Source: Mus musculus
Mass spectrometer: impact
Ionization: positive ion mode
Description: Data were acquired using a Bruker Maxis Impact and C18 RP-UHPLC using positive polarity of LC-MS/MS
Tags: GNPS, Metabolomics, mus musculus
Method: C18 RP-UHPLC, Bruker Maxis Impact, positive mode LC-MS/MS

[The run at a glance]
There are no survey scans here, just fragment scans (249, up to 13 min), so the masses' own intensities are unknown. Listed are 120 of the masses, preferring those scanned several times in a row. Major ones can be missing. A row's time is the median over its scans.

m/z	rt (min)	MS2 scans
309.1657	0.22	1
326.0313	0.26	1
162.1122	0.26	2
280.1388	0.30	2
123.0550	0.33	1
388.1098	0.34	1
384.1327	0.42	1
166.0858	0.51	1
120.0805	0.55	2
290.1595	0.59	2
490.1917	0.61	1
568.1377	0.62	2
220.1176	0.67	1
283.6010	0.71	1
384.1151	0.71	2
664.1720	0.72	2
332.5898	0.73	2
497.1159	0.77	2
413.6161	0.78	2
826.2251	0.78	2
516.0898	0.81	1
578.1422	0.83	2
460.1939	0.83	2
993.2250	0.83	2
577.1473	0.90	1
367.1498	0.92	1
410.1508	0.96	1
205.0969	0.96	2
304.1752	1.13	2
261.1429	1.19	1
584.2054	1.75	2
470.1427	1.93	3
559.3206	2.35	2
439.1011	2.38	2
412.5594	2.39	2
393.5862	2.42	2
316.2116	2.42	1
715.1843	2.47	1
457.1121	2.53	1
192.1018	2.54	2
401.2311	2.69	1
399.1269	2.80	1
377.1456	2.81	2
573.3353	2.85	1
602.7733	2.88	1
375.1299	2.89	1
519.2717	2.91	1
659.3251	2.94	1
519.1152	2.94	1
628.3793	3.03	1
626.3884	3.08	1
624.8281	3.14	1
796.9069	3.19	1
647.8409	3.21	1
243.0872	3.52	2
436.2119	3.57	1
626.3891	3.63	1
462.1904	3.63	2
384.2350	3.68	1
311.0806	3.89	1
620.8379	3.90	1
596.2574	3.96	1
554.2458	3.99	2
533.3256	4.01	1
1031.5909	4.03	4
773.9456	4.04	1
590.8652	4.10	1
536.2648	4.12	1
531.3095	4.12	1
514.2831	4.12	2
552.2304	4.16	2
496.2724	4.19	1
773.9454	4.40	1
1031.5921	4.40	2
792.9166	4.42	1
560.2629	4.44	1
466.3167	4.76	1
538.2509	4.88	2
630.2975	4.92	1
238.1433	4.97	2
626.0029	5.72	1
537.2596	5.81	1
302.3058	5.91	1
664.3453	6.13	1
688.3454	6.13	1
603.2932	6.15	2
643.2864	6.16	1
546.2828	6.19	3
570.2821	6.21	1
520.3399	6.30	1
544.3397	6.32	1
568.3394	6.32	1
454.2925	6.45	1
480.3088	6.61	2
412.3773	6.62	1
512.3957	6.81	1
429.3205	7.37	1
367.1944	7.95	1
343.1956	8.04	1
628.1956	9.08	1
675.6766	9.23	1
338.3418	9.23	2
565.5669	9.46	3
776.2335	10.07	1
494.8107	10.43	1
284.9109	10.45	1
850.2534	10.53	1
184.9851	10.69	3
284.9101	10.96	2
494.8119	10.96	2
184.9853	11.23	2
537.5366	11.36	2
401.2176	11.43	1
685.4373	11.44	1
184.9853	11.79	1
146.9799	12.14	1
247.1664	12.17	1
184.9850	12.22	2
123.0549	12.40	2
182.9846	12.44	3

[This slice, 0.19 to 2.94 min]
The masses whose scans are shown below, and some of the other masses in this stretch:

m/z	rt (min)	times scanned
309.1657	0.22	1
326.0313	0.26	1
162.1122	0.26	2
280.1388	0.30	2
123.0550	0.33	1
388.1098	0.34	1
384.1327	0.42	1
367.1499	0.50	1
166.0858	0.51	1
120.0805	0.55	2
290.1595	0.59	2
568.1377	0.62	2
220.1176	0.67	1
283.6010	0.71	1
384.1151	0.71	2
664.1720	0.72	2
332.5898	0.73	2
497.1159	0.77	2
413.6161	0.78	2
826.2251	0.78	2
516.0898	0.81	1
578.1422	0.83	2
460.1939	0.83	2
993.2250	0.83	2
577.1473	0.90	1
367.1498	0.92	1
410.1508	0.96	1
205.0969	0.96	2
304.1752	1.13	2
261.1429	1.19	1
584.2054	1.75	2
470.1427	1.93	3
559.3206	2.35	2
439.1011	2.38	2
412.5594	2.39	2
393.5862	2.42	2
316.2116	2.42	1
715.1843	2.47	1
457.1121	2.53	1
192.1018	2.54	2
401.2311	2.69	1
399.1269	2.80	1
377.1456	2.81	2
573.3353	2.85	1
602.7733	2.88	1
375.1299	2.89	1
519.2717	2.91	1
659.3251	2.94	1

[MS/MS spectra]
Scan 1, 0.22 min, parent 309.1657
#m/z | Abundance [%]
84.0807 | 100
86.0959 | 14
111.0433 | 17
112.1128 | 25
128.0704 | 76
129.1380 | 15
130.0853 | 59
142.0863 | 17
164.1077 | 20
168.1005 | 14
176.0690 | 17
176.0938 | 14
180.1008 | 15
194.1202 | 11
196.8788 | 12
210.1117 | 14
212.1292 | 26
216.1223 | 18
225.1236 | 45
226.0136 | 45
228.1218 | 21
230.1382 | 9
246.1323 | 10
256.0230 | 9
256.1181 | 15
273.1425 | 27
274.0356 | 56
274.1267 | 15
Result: Tentatively fructosyl-lysine, NC(CCCCNCC(=O)C(O)C(O)C(O)CO)C(=O)O (C12H24N2O7, [M+H]+).
Possible structures for C12H24N2O7 [M+H]+ (probability):
  fructosyl-lysine, NC(CCCCNCC(=O)C(O)C(O)C(O)CO)C(=O)O: 0.58
  e-Fructoselysine, NC(CCCCNCC1(O)OC(CO)C(O)C1O)C(=O)O: 0.04
  NC(CCCCNCC1(O)OCC(O)C(O)C1O)C(=O)O: 0.04
  something else: 0.34

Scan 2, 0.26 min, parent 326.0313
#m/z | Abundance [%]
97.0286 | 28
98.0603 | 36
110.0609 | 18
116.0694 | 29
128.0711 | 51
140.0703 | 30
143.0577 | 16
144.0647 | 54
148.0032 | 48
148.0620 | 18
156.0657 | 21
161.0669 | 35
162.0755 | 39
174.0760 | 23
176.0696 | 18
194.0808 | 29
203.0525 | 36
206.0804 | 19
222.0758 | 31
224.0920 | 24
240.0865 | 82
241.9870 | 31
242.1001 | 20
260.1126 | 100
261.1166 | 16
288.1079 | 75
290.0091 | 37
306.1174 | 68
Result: Mass differences fit 2 H2O to 290.0091. Low-mass fragments fit 156.0657 C7H10NO3+, 140.0703 C7H10NO2+, 98.0603 C5H8NO+, 97.0286 C5H5O2+.

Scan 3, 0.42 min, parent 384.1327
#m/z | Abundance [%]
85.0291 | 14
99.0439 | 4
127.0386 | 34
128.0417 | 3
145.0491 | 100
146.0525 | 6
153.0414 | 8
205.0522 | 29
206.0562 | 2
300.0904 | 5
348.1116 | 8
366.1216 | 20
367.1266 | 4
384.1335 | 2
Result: Mass differences fit H2O to 366.1216. Low-mass fragments fit 127.0386 C6H7O3+.

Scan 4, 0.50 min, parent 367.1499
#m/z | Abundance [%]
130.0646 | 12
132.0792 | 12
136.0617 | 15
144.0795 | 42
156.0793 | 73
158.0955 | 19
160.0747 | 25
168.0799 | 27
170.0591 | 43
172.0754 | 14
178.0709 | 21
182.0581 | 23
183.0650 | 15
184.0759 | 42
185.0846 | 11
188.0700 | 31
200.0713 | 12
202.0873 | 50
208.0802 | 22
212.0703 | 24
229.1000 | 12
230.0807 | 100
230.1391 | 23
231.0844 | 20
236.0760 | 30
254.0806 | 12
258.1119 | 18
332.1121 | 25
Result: Mass differences fit H2O + NH3 to 332.1121. Low-mass fragments fit 158.0955 C11H12N+, 130.0646 C9H8N+.

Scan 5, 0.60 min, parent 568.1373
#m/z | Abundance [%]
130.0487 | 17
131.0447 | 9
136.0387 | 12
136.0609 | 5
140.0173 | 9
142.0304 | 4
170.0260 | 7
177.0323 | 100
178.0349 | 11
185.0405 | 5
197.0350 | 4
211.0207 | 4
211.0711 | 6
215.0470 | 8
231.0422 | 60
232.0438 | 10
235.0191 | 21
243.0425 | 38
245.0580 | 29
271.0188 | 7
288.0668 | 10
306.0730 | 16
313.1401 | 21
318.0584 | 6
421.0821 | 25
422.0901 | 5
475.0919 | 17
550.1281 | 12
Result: Not annotated.

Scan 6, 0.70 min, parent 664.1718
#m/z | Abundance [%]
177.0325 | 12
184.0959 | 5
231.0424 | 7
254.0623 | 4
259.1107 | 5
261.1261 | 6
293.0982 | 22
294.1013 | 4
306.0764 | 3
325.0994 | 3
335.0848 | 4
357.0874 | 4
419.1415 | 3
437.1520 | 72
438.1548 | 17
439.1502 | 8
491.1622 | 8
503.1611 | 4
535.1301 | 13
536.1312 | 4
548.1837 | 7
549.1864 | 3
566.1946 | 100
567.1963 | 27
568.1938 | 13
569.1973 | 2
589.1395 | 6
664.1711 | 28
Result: Mass differences fit H3PO4 to 566.1946, C5H7NO3 to 535.1301.

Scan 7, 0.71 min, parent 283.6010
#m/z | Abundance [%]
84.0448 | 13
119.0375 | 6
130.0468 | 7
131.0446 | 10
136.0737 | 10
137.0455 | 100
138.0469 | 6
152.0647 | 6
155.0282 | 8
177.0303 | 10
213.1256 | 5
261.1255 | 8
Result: Unknown.

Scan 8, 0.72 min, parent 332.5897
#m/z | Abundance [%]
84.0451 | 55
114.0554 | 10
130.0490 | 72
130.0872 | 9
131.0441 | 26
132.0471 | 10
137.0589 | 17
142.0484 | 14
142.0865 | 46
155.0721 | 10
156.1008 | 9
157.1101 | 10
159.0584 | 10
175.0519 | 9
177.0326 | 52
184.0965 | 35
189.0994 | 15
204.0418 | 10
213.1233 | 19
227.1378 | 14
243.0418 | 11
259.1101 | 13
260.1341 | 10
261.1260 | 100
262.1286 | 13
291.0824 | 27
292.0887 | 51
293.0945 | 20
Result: Low-mass fragments fit 130.0490 C5H8NO3+, 114.0554 C5H8NO2+.

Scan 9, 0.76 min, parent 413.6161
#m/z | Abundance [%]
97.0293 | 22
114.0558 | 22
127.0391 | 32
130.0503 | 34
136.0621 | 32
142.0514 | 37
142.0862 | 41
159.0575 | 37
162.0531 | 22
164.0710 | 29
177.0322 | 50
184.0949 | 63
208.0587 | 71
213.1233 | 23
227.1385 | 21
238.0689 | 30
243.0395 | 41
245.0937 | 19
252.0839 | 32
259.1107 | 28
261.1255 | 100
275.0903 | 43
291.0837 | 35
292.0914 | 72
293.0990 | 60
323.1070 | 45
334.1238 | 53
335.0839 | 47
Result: Low-mass fragments fit 142.0862 C7H12NO2+, 130.0503 C5H8NO3+, 127.0391 C6H7O3+.

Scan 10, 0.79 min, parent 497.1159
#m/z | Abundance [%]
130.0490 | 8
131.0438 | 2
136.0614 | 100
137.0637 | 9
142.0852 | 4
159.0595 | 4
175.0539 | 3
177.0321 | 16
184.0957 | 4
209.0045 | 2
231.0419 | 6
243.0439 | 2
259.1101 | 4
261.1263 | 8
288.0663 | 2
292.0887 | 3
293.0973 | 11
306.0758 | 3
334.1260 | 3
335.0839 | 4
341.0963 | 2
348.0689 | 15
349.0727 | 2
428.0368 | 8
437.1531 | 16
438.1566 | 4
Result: Low-mass fragments fit 136.0614 C5H6N5+, 130.0490 C5H8NO3+.

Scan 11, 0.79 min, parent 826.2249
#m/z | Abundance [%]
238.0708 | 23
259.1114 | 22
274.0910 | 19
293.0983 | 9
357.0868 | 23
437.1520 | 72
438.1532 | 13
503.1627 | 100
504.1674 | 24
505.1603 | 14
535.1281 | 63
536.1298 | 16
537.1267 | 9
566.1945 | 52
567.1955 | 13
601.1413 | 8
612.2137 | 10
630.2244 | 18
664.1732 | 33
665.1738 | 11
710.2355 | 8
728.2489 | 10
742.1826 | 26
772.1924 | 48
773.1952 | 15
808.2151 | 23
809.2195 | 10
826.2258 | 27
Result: Mass differences fit H2O to 808.2151, 3 H2O to 772.1924, H3PO4 to 728.2489, C6H10O5 to 664.1732.

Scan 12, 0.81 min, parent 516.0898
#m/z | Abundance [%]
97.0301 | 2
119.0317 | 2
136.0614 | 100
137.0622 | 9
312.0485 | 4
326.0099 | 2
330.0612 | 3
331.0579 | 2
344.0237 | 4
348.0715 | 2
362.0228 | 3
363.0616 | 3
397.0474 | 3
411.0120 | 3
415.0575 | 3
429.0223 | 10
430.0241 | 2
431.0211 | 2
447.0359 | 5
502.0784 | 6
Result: Ion C14H24N5O12P2+, likely [M+H]+ of C14H23N5O12P2; structure open.
Possible structures for C14H23N5O12P2 [M+H]+ (probability):
  CC(O)C(O)COP(=O)(O)OP(=O)(O)OCC1OC(n2cnc3c(N)ncnc32)C(O)C1O: 0.50
  something else: 0.50

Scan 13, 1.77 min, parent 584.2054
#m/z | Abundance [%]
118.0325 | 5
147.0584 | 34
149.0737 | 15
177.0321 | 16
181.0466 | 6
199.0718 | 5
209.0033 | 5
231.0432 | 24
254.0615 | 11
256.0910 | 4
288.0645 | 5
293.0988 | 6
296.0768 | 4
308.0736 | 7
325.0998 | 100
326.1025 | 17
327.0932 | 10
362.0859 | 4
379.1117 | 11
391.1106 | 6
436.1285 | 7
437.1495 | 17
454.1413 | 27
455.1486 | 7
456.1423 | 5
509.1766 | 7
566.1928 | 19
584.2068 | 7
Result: Best ion formula, uncertain: C21H38N5O10S2+.

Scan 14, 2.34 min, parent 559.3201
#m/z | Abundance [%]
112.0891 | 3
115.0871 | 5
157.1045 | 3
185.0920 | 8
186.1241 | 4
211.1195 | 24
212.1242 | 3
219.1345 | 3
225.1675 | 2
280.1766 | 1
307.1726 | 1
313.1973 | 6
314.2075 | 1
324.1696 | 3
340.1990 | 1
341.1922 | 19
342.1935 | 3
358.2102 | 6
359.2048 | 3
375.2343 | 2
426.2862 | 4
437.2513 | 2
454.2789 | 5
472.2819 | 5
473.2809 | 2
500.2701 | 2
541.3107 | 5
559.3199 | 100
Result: Ion C23H43N8O8+, likely [M+H]+ of C23H42N8O8; structure open.

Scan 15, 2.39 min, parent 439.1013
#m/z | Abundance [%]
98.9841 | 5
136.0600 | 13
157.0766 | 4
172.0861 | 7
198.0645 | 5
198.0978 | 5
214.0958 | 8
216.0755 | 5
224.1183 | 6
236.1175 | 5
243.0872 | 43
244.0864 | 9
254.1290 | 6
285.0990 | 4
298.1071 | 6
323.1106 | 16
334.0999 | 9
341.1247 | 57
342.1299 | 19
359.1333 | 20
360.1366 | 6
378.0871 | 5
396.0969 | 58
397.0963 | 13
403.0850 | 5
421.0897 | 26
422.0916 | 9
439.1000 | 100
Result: Ion C17H20N4O8P+, likely [M+H]+ of C17H19N4O8P; structure open.
Possible structures for C17H19N4O8P [M+H]+ (probability):
  Cc1cc2nc3c(O)nc(=O)nc-3n(CC(O)C(O)C3COP(=O)(O)O3)c2cc1C: 0.14
  Cc1cc2nc3c(=O)[nH]c(=O)nc-3n(C=CC(O)C(O)COP(=O)(O)O)c2cc1C (in silico): 0.05
  Cc1cc2nc3c(=O)[nH]c(=O)nc-3n(CC(O)C3OP(=O)(O)OCC3O)c2cc1C (in silico): 0.03
  something else: 0.78

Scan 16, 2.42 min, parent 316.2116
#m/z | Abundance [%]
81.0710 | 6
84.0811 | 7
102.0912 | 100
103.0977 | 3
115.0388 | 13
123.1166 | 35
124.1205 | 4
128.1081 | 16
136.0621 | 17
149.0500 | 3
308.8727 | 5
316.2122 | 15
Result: Ion C16H30NO5+, likely [M+H]+ of C16H29NO5; structure open. Class: Fatty Acyls.
Possible structures for C16H29NO5 [M+H]+ (probability):
  COC(=O)CCC(=O)OCCN1C(C)(C)CC(O)CC1(C)C: 0.11
  CC1(C)CC(OC(=O)CCCC(=O)O)CC(C)(C)N1CCO (in silico): 0.03
  COC(=O)CCC(=O)OC1CC(C)(C)N(CCO)C(C)(C)C1 (in silico): 0.03
  something else: 0.83

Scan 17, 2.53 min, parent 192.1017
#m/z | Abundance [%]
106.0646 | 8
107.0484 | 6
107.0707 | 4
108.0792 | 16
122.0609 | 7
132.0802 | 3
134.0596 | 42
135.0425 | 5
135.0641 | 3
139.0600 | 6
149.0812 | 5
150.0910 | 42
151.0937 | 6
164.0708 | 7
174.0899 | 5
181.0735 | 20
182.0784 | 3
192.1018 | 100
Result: Ion formula C11H14NO2+; adduct and structure open. This scan alone may not settle the call.

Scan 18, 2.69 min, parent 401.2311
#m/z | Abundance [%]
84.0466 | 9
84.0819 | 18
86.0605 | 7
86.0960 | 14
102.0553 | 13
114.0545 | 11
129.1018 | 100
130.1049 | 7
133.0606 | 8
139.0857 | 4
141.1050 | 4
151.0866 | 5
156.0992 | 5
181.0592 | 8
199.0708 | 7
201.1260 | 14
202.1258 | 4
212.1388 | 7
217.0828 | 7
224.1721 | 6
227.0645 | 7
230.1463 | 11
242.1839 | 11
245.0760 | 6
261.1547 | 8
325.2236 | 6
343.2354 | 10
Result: Low-mass fragments fit 151.0866 C8H11N2O+, 114.0545 C5H8NO2+, 102.0553 C4H8NO2+, 86.0960 C5H12N+, 86.0605 C4H8NO+.

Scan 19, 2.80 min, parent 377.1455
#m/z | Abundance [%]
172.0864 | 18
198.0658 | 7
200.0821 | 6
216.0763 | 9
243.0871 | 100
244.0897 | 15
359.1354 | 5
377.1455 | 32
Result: Neutral formula C17H20N4O6 ([M+H]+); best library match Riboflavin, SMILES Cc1cc2nc3c(=O)[nH]c(=O)nc-3n(CC(O)C(O)C(O)CO)c2cc1C. Regioisomers cannot be ruled out by MS2. Class: Pteridines and derivatives.

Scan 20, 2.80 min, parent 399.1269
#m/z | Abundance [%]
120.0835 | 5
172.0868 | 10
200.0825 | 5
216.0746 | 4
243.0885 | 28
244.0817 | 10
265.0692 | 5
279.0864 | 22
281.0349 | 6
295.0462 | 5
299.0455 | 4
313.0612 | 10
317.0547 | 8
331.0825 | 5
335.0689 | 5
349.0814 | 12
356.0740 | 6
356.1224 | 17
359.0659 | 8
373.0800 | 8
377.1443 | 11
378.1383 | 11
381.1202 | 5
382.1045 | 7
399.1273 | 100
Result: Comes out with scan 19, and the two masses fit one molecule, C17H20N4O6, as [M+H]+ there and [M+Na]+ here. Tentatively Riboflavin, Cc1cc2nc3c(=O)[nH]c(=O)nc-3n(CC(O)C(O)C(O)CO)c2cc1C (C17H20N4O6, [M+Na]+).

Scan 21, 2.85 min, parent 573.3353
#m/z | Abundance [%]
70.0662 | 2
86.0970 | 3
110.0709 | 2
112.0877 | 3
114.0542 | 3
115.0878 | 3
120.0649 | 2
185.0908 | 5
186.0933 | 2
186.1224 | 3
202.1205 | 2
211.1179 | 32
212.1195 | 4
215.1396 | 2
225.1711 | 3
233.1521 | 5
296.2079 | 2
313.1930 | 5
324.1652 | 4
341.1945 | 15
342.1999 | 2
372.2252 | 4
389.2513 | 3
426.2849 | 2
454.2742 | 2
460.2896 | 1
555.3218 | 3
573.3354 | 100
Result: Ion C24H45N8O8+, likely [M+H]+ of C24H44N8O8; structure open.

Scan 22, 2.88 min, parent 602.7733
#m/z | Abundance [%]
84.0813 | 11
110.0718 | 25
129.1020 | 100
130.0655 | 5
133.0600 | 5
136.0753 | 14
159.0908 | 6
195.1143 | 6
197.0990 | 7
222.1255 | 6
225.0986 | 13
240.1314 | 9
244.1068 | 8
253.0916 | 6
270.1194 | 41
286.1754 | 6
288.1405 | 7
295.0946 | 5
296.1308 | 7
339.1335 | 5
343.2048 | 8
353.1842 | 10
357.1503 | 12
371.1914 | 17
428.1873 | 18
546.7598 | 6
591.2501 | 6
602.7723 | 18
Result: Low-mass fragments fit 159.0908 C10H11N2+, 136.0753 C8H10NO+, 130.0655 C9H8N+, 129.1020 C6H13N2O+, 84.0813 C5H10N+.

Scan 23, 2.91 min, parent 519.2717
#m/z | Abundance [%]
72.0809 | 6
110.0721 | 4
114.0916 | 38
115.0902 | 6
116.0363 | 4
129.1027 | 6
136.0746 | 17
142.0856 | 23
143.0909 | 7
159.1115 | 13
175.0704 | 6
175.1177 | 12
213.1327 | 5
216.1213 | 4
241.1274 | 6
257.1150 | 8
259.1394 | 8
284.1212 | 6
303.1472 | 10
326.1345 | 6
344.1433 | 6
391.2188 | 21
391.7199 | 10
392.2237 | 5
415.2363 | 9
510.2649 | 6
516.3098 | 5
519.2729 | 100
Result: Low-mass fragments fit 129.1027 C6H13N2O+, 114.0916 C6H12NO+, 72.0809 C4H10N+.

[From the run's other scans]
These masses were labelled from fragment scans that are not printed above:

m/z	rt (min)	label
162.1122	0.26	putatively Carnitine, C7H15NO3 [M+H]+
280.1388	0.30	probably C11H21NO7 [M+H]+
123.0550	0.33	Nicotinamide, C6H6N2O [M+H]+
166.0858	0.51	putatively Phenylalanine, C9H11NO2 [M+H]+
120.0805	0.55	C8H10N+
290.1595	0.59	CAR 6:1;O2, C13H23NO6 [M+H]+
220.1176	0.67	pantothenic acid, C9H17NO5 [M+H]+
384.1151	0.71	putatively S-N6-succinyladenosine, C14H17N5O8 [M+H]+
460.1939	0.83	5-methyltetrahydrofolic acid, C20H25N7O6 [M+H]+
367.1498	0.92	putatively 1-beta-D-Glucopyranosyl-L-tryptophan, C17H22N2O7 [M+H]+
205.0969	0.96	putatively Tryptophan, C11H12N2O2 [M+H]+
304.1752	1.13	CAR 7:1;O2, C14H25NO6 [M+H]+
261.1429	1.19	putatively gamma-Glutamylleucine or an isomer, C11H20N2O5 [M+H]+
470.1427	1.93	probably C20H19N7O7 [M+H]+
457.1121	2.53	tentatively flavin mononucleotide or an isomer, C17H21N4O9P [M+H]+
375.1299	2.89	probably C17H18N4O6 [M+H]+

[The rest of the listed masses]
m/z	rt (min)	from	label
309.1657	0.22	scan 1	tentatively fructosyl-lysine, C12H24N2O7 [M+H]+
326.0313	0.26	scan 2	unknown
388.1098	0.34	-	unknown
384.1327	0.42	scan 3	unknown
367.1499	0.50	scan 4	unknown
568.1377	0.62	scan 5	unknown
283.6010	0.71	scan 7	unknown
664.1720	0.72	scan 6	unknown
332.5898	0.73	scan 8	unknown
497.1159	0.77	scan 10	unknown
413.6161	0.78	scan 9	unknown
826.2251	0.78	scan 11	unknown
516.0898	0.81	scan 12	probably C14H23N5O12P2 [M+H]+
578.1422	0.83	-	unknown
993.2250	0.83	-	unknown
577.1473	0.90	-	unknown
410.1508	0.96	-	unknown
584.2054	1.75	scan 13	tentatively C21H38N5O10S2+
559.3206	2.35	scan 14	probably C23H42N8O8 [M+H]+
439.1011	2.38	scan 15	probably C17H19N4O8P [M+H]+
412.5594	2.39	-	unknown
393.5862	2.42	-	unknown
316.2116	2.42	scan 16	probably C16H29NO5 [M+H]+
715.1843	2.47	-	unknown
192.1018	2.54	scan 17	probably C11H14NO2+
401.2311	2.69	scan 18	unknown
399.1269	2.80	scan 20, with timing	probably [M+Na]+ of the molecule that gives 377.1456 (putatively Riboflavin)
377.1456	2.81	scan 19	putatively Riboflavin, C17H20N4O6 [M+H]+
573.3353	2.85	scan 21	probably C24H44N8O8 [M+H]+
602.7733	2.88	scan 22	unknown
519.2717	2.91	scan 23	unknown
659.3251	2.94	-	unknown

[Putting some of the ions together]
- At 2.81 min, 2 masses probably come from one molecule, putatively Riboflavin (C17H20N4O6): 377.1456 [M+H]+ and 399.1269 [M+Na]+.